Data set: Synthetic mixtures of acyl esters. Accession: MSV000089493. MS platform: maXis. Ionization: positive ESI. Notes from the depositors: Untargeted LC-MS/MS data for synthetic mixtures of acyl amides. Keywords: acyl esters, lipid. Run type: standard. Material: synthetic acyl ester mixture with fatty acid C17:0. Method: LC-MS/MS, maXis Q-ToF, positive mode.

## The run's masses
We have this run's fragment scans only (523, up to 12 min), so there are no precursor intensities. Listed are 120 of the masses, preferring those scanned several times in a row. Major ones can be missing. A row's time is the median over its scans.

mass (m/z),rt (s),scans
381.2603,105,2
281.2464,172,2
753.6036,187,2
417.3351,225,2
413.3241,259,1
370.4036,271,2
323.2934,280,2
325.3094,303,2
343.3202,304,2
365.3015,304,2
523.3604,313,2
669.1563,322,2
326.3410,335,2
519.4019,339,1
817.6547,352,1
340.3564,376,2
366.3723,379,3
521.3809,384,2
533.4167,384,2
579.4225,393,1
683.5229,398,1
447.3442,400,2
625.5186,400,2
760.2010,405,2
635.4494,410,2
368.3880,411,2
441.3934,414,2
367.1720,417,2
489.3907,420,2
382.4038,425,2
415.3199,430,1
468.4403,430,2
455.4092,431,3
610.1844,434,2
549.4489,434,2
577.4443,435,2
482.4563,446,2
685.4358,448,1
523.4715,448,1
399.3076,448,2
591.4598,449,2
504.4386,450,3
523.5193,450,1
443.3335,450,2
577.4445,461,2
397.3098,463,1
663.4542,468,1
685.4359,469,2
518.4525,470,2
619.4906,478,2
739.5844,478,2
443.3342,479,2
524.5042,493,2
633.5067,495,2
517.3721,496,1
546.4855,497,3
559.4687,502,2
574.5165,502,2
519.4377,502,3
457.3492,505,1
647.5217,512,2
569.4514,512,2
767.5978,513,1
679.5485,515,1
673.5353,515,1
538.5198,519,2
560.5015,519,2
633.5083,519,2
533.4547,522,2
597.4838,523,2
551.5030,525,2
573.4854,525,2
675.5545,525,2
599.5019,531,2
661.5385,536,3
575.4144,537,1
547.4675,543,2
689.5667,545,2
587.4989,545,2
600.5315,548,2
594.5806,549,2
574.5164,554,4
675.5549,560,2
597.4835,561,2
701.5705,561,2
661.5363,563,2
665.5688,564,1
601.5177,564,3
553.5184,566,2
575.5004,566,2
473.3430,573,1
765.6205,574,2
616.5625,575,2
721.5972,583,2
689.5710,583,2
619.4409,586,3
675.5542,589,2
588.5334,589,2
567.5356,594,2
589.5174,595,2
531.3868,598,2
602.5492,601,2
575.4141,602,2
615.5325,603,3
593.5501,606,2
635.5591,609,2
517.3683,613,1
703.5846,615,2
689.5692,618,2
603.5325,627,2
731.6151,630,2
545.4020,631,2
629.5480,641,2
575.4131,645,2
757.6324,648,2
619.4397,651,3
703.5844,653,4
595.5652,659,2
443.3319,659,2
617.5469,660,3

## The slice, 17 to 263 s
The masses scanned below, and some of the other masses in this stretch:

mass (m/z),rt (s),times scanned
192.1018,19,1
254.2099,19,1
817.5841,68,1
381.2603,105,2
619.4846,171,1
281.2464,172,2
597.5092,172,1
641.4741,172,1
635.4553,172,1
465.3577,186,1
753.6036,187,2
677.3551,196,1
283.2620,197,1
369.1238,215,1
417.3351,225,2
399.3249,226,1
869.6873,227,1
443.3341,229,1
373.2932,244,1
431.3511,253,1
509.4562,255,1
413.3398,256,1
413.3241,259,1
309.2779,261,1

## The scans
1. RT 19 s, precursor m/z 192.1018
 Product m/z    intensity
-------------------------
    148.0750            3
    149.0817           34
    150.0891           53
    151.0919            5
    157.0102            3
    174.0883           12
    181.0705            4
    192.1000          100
Best ion formula, uncertain: C11H14NO2+.
Peak formulas, by exact mass: m/z 148.0750 C9H10NO+ (C2H4O lost); m/z 150.0891 C9H12NO+ (C2H2O lost); m/z 174.0883 C11H12NO+ (H2O lost); m/z 192.1000 precursor

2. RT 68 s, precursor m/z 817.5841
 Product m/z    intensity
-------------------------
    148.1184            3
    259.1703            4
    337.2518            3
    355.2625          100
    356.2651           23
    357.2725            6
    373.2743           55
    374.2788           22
Ion formula C48H81O10+; adduct and structure open.
Peak formulas, by exact mass: m/z 355.2625 C24H35O2+; m/z 357.2725 C24H37O2+

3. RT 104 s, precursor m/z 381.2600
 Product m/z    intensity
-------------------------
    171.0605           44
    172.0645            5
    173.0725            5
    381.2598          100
Best ion formula, uncertain: C20H38NaO5+.
Peak formulas, by exact mass: m/z 171.0605 C6H12NaO4+; m/z 381.2598 precursor

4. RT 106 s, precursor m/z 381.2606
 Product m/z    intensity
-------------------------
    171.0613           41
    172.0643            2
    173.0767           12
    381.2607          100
Best ion formula, uncertain: C20H38NaO5+.
Peak formulas, by exact mass: m/z 171.0613 C6H12NaO4+; m/z 173.0767 C6H14NaO4+; m/z 381.2607 precursor

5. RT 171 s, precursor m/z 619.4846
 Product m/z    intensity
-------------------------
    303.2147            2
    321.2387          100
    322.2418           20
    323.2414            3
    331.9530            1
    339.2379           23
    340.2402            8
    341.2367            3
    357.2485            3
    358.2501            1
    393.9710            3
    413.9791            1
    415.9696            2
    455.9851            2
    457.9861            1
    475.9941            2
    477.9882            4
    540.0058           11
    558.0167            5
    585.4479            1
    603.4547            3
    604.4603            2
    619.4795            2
Ion formula C36H68NaO6+; adduct and structure open.

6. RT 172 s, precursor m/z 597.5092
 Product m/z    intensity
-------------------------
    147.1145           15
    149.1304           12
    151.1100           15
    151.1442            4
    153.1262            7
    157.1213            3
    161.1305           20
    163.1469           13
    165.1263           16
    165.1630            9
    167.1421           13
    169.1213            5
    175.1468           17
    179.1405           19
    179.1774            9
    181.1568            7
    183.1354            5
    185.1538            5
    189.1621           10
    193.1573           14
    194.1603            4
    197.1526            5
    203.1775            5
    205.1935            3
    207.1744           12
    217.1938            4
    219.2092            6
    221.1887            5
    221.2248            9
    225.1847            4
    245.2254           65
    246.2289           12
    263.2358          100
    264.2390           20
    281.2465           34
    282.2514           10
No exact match. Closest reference: *OC(CC=CCCCCCCCC(=O)O)CCCCCC with * = one 18:1 acyl chain ([M+H]+ 563.5034), shifted by +34.0055 (+H2O2). (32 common, 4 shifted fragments) So [M+H]+ of C36H68O6. Most simply two hydroxyls across a double bond, position undetermined. The scaffold is a hypothesis.
Peak formulas, by exact mass: m/z 147.1145 C11H15+; m/z 149.1304 C11H17+; m/z 151.1100 C10H15O+; m/z 153.1262 C10H17O+; m/z 157.1213 C9H17O2+; m/z 161.1305 C12H17+; m/z 163.1469 C12H19+; m/z 165.1263 C11H17O+; m/z 165.1630 C12H21+; m/z 167.1421 C11H19O+; m/z 169.1213 C10H17O2+; m/z 175.1468 C13H19+; m/z 179.1405 C12H19O+; m/z 179.1774 C13H23+; m/z 181.1568 C12H21O+; m/z 183.1354 C11H19O2+; m/z 185.1538 C11H21O2+; m/z 189.1621 C14H21+; m/z 193.1573 C13H21O+; m/z 197.1526 C12H21O2+; m/z 203.1775 C15H23+; m/z 217.1938 C16H25+; m/z 219.2092 C16H27+; m/z 221.1887 C15H25O+; m/z 221.2248 C16H29+; m/z 225.1847 C14H25O2+; m/z 245.2254 C18H29+; m/z 263.2358 C18H31O+; m/z 281.2465 C18H33O2+

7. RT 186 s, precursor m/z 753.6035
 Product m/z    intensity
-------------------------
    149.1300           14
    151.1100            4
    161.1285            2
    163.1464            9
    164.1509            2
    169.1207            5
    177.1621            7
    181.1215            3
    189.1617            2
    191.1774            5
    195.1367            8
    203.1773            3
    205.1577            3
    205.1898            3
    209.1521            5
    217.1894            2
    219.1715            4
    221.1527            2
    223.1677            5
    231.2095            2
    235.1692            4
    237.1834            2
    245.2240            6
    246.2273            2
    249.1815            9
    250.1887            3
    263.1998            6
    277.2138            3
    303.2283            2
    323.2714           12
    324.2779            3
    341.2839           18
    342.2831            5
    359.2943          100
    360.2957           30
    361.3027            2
Ion formula C48H81O6+; adduct and structure open. Class: Steroids and steroid derivatives.
Peak formulas, by exact mass: m/z 149.1300 C11H17+; m/z 151.1100 C10H15O+; m/z 163.1464 C12H19+; m/z 169.1207 C10H17O2+; m/z 177.1621 C13H21+; m/z 191.1774 C14H23+; m/z 195.1367 C12H19O2+; m/z 209.1521 C13H21O2+; m/z 223.1677 C14H23O2+; m/z 235.1692 C15H23O2+; m/z 245.2240 C18H29+; m/z 249.1815 C16H25O2+; m/z 263.1998 C17H27O2+; m/z 323.2714 C24H35+; m/z 341.2839 C24H37O+; m/z 359.2943 C24H39O2+

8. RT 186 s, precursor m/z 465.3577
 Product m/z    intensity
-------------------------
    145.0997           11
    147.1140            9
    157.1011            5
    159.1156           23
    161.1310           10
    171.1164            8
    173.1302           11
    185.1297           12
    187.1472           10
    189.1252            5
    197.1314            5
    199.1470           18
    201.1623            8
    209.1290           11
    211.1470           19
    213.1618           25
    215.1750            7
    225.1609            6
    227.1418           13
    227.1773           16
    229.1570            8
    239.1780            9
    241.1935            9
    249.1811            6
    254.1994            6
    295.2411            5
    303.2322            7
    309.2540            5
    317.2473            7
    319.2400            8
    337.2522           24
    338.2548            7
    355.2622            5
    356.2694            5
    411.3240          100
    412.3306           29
Likely formula C28H48O5 ([M+H]+, ion C28H49O5+). Class: Steroids and steroid derivatives.
Chance of each structure for C28H48O5 [M+H]+: CCCCOC(=O)CCC(C)C1CCC2C3C(O)CC4CC(O)CCC4(C)C3CC(O)C12C 19%; CC(C)COC(=O)CCC(C)C1CCC2C3C(O)CC4CC(O)CCC4(C)C3CC(O)C12C 15%; CC(CCC(=O)OC(C)(C)C)C1CCC2C3C(O)CC4CC(O)CCC4(C)C3CC(O)C12C 6%; none of these 60%
Peak formulas, by exact mass: m/z 145.0997 C11H13+; m/z 147.1140 C11H15+; m/z 157.1011 C12H13+; m/z 159.1156 C12H15+; m/z 161.1310 C12H17+; m/z 171.1164 C13H15+; m/z 173.1302 C13H17+; m/z 185.1297 C14H17+; m/z 187.1472 C14H19+; m/z 189.1252 C13H17O+; m/z 197.1314 C15H17+; m/z 199.1470 C15H19+; m/z 201.1623 C15H21+; m/z 209.1290 C16H17+; m/z 211.1470 C16H19+; m/z 213.1618 C16H21+; m/z 225.1609 C17H21+; m/z 227.1418 C16H19O+; m/z 227.1773 C17H23+; m/z 229.1570 C16H21O+; m/z 239.1780 C18H23+; m/z 241.1935 C18H25+; m/z 249.1811 C16H25O2+; m/z 303.2322 C20H31O2+ (C8H18O3 lost); m/z 317.2473 C21H33O2+ (C7H16O3 lost); m/z 411.3240 C28H43O2+ (3 H2O lost)

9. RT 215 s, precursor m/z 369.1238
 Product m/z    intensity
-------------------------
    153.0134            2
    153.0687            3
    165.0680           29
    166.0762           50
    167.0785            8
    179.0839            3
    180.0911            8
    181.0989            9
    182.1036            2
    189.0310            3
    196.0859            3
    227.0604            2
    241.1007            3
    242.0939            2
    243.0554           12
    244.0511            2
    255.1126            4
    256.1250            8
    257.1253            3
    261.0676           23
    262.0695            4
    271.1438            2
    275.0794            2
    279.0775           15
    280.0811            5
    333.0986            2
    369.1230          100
Likely formula C21H21O4P ([M+H]+, ion C21H22O4P+).
Chance of each structure for C21H21O4P [M+H]+: Tri-o-tolyl phosphate, Cc1ccccc1OP(=O)(Oc1ccccc1C)Oc1ccccc1C 21%; Tris(4-methylphenyl) phosphate, Cc1ccc(OP(=O)(Oc2ccc(C)cc2)Oc2ccc(C)cc2)cc1 15%; Tri-m-Tolyl Phosphate, Cc1cccc(OP(=O)(Oc2cccc(C)c2)Oc2cccc(C)c2)c1 11%; Cc1ccc(OP(=O)(Oc2cccc(C)c2)Oc2cccc(C)c2)cc1 3%; none of these 50%
Peak formulas, by exact mass: m/z 153.0687 C12H9+; m/z 165.0680 C13H9+; m/z 179.0839 C14H11+ (C7H11O4P lost); m/z 241.1007 C19H13+; m/z 271.1438 C21H19+ (H3PO4 lost); m/z 275.0794 C15H16O3P+ (C6H6O lost); m/z 369.1230 precursor

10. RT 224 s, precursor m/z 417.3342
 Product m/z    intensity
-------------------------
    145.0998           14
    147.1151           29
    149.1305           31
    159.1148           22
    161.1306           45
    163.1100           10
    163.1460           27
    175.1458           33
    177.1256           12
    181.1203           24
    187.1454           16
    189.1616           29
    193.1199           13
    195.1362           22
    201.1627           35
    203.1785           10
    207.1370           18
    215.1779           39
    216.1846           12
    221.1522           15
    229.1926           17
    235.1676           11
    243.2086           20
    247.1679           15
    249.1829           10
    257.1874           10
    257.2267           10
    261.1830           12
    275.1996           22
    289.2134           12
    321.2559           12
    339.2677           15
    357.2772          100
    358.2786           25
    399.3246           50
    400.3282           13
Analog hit: Hyodeoxycholic acid | CC(CCC(=O)O)C1CCC2C3CC(O)C4CC(O)CCC4(C)C3CCC12C | [M+H-H2O]+ | delta +42.0470 | +C3H6. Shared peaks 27, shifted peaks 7. Ion formula C27H45O3+. Treat the relationship as a lead only.
Peak formulas, by exact mass: m/z 145.0998 C11H13+; m/z 147.1151 C11H15+; m/z 149.1305 C11H17+; m/z 159.1148 C12H15+; m/z 161.1306 C12H17+; m/z 163.1100 C11H15O+; m/z 163.1460 C12H19+; m/z 175.1458 C13H19+; m/z 177.1256 C12H17O+; m/z 181.1203 C11H17O2+; m/z 187.1454 C14H19+; m/z 189.1616 C14H21+; m/z 193.1199 C12H17O2+; m/z 195.1362 C12H19O2+; m/z 201.1627 C15H21+; m/z 203.1785 C15H23+; m/z 207.1370 C13H19O2+; m/z 215.1779 C16H23+; m/z 221.1522 C14H21O2+ (C13H24O lost); m/z 229.1926 C17H25+ (C10H20O3 lost); m/z 235.1676 C15H23O2+ (C12H22O lost); m/z 243.2086 C18H27+ (C9H18O3 lost); m/z 247.1679 C16H23O2+ (C11H22O lost); m/z 249.1829 C16H25O2+ (C11H20O lost); m/z 257.2267 C19H29+ (C8H16O3 lost); m/z 261.1830 C17H25O2+ (C10H20O lost); m/z 275.1996 C18H27O2+ (C9H18O lost); m/z 289.2134 C19H29O2+ (C8H16O lost); m/z 321.2559 C24H33+; m/z 339.2677 C24H35O+; m/z 357.2772 C24H37O2+ (C3H8O lost); m/z 399.3246 C27H43O2+ (H2O lost)

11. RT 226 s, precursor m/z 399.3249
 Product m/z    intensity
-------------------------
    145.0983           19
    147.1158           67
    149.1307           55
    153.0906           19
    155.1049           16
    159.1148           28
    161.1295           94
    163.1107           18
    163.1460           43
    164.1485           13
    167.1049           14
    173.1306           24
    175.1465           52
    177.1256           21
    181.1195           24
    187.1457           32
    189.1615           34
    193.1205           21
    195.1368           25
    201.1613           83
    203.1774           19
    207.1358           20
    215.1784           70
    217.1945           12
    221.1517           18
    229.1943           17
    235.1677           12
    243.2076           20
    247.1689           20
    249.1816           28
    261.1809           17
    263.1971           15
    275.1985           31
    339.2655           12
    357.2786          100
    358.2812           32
Best ion formula, uncertain: C27H43O2+.
Peak formulas, by exact mass: m/z 147.1158 C11H15+; m/z 149.1307 C11H17+; m/z 153.0906 C9H13O2+; m/z 155.1049 C9H15O2+; m/z 159.1148 C12H15+; m/z 161.1295 C12H17+; m/z 163.1107 C11H15O+; m/z 163.1460 C12H19+; m/z 167.1049 C10H15O2+; m/z 173.1306 C13H17+; m/z 175.1465 C13H19+; m/z 177.1256 C12H17O+; m/z 181.1195 C11H17O2+; m/z 187.1457 C14H19+; m/z 189.1615 C14H21+; m/z 193.1205 C12H17O2+; m/z 195.1368 C12H19O2+; m/z 201.1613 C15H21+ (C12H22O2 lost); m/z 203.1774 C15H23+ (C12H20O2 lost); m/z 207.1358 C13H19O2+ (C14H24 lost); m/z 215.1784 C16H23+ (C11H20O2 lost); m/z 217.1945 C16H25+ (C11H18O2 lost); m/z 221.1517 C14H21O2+ (C13H22 lost); m/z 229.1943 C17H25+ (C10H18O2 lost); m/z 235.1677 C15H23O2+ (C12H20 lost); m/z 243.2076 C18H27+ (C9H16O2 lost); m/z 247.1689 C16H23O2+ (C11H20 lost); m/z 249.1816 C16H25O2+ (C11H18 lost); m/z 261.1809 C17H25O2+ (C10H18 lost); m/z 263.1971 C17H27O2+ (C10H16 lost); m/z 275.1985 C18H27O2+ (C9H16 lost); m/z 339.2655 C24H35O+ (C3H8O lost); m/z 357.2786 C24H37O2+ (C3H6 lost)

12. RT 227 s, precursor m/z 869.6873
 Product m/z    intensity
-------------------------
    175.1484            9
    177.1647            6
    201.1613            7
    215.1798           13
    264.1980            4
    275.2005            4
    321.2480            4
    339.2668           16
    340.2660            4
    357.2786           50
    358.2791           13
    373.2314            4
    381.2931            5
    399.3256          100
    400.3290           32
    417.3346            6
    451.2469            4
Ion formula C54H93O8+; adduct and structure open.
Chance of each structure for C27H46O4 [2M+H]+: CC(C)OC(=O)CCC(C)C1CCC2C3C(O)CC4CC(O)CCC4(C)C3CCC12C 18%; CC(C)OC1CC2CC(O)CCC2(C)C2CCC3(C)C(C(C)CCC(=O)O)CCC3C12 5%; CC(C)OC(=O)CCC(C)C1CCC2C3CC(O)C4CC(O)CCC4(C)C3CCC12C (in silico) 3%; none of these 74%
Peak formulas, by exact mass: m/z 175.1484 C13H19+; m/z 201.1613 C15H21+; m/z 339.2668 C24H35O+; m/z 357.2786 C24H37O2+; m/z 373.2314 C23H33O4+; m/z 381.2931 C23H41O4+; m/z 399.3256 C27H43O2+; m/z 417.3346 C27H45O3+

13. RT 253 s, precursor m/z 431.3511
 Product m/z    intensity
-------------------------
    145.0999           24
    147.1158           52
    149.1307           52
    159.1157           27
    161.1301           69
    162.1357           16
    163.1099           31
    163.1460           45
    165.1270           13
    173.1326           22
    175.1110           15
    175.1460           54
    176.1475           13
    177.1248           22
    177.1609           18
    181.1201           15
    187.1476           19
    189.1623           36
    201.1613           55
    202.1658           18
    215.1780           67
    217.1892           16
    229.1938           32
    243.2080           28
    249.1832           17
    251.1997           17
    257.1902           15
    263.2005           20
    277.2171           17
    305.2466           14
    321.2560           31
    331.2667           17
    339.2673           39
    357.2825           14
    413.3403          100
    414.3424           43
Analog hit: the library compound | COC(=O)CCC(C)C1CCC2C3C(O)CC4CC(O)CCC4(C)C3CCC12C | [M+H-H2O]+ | delta +42.0470 | +C3H6. (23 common, 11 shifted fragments) That gives C28H47O3+. The link is tentative.
Peak formulas, by exact mass: m/z 145.0999 C11H13+; m/z 147.1158 C11H15+; m/z 149.1307 C11H17+; m/z 159.1157 C12H15+; m/z 161.1301 C12H17+; m/z 163.1099 C11H15O+; m/z 163.1460 C12H19+; m/z 173.1326 C13H17+; m/z 175.1110 C12H15O+; m/z 175.1460 C13H19+; m/z 177.1248 C12H17O+; m/z 177.1609 C13H21+; m/z 187.1476 C14H19+; m/z 189.1623 C14H21+; m/z 201.1613 C15H21+; m/z 215.1780 C16H23+; m/z 229.1938 C17H25+; m/z 243.2080 C18H27+ (C10H20O3 lost); m/z 249.1832 C16H25O2+ (C12H22O lost); m/z 251.1997 C16H27O2+ (C12H20O lost); m/z 263.2005 C17H27O2+ (C11H20O lost); m/z 413.3403 C28H45O2+ (H2O lost)

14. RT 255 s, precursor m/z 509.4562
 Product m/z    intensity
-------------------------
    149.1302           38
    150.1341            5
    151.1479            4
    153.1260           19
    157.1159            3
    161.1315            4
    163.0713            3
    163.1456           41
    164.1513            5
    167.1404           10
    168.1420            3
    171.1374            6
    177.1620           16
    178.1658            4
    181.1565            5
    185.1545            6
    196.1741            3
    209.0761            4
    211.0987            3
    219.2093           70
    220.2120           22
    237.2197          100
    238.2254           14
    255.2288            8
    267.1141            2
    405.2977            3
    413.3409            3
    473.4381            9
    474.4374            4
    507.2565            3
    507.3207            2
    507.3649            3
Level 3: related to FA 16:1 ester of 3-hydroxydecanoic acid, with +C6H12 (+84.0939 Da). (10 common, 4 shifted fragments) Ion C32H61O4+, neutral C32H60O4. The formula is firmer than the structure.
Peak formulas, by exact mass: m/z 149.1302 C11H17+; m/z 151.1479 C11H19+; m/z 153.1260 C10H17O+; m/z 163.1456 C12H19+; m/z 167.1404 C11H19O+; m/z 171.1374 C10H19O2+; m/z 177.1620 C13H21+; m/z 181.1565 C12H21O+; m/z 219.2093 C16H27+; m/z 237.2197 C16H29O+; m/z 255.2288 C16H31O2+

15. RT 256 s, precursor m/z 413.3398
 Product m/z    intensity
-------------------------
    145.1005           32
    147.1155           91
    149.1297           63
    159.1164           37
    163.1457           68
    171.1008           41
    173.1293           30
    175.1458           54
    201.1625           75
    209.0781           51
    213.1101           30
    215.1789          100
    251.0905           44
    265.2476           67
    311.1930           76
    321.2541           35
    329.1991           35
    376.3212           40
Best ion formula, uncertain: C28H45O2+. A better scan would help confirm this.
Peak formulas, by exact mass: m/z 145.1005 C11H13+; m/z 147.1155 C11H15+; m/z 149.1297 C11H17+; m/z 159.1164 C12H15+; m/z 163.1457 C12H19+; m/z 173.1293 C13H17+; m/z 175.1458 C13H19+; m/z 201.1625 C15H21+; m/z 215.1789 C16H23+ (C12H22O2 lost)

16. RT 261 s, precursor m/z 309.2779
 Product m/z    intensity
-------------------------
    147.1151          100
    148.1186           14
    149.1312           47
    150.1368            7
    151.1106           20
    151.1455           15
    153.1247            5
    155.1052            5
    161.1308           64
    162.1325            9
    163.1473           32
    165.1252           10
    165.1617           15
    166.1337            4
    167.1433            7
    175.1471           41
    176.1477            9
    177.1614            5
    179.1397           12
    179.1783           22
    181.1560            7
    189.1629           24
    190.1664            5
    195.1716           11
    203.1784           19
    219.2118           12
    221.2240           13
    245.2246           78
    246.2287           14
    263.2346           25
Tentatively the lipid FA 18:2 ethyl ester (C20H36O2, [M+H]+).
Peak formulas, by exact mass: m/z 147.1151 C11H15+; m/z 149.1312 C11H17+ (C9H20O2 lost); m/z 151.1106 C10H15O+ (C10H22O lost); m/z 151.1455 C11H19+ (C9H18O2 lost); m/z 153.1247 C10H17O+ (C10H20O lost); m/z 155.1052 C9H15O2+ (C11H22 lost); m/z 161.1308 C12H17+; m/z 163.1473 C12H19+ (C8H18O2 lost); m/z 165.1252 C11H17O+ (C9H20O lost); m/z 165.1617 C12H21+ (C8H16O2 lost); m/z 177.1614 C13H21+ (C7H16O2 lost); m/z 179.1397 C12H19O+ (C8H18O lost); m/z 179.1783 C13H23+ (C7H14O2 lost); m/z 181.1560 C12H21O+ (C8H16O lost); m/z 195.1716 C13H23O+ (C7H14O lost); m/z 221.2240 C16H29+ (C4H8O2 lost); m/z 245.2246 C18H29+; m/z 263.2346 C18H31O+ (C2H6O lost)

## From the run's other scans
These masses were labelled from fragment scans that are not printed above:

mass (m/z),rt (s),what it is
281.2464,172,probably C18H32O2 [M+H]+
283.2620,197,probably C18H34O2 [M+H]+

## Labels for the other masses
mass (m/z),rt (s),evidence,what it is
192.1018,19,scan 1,tentatively C11H14NO2+
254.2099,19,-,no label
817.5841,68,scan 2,C48H81O10+
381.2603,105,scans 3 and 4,tentatively C20H38NaO5+
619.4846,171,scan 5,C36H68NaO6+
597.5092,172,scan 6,probably C36H68O6 [M+H]+
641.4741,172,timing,probably [M+2Na-H]+ of the molecule that gives 597.5092 (C36H68O6)
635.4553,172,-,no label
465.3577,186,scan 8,probably C28H48O5 [M+H]+
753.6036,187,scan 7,C48H81O6+
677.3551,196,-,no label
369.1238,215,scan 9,probably C21H21O4P [M+H]+
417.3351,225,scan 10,C27H45O3+
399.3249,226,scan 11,tentatively C27H43O2+
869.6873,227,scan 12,C54H93O8+
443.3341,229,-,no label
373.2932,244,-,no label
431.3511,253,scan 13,C28H47O3+
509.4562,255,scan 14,C32H61O4+
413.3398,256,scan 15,tentatively C28H45O2+
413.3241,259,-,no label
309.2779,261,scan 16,"tentatively FA 18:2 ethyl ester, C20H36O2 [M+H]+"

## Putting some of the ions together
- At 172 s, 2 masses probably come from one molecule, C36H68O6: 597.5092 [M+H]+ and 641.4741 [M+2Na-H]+.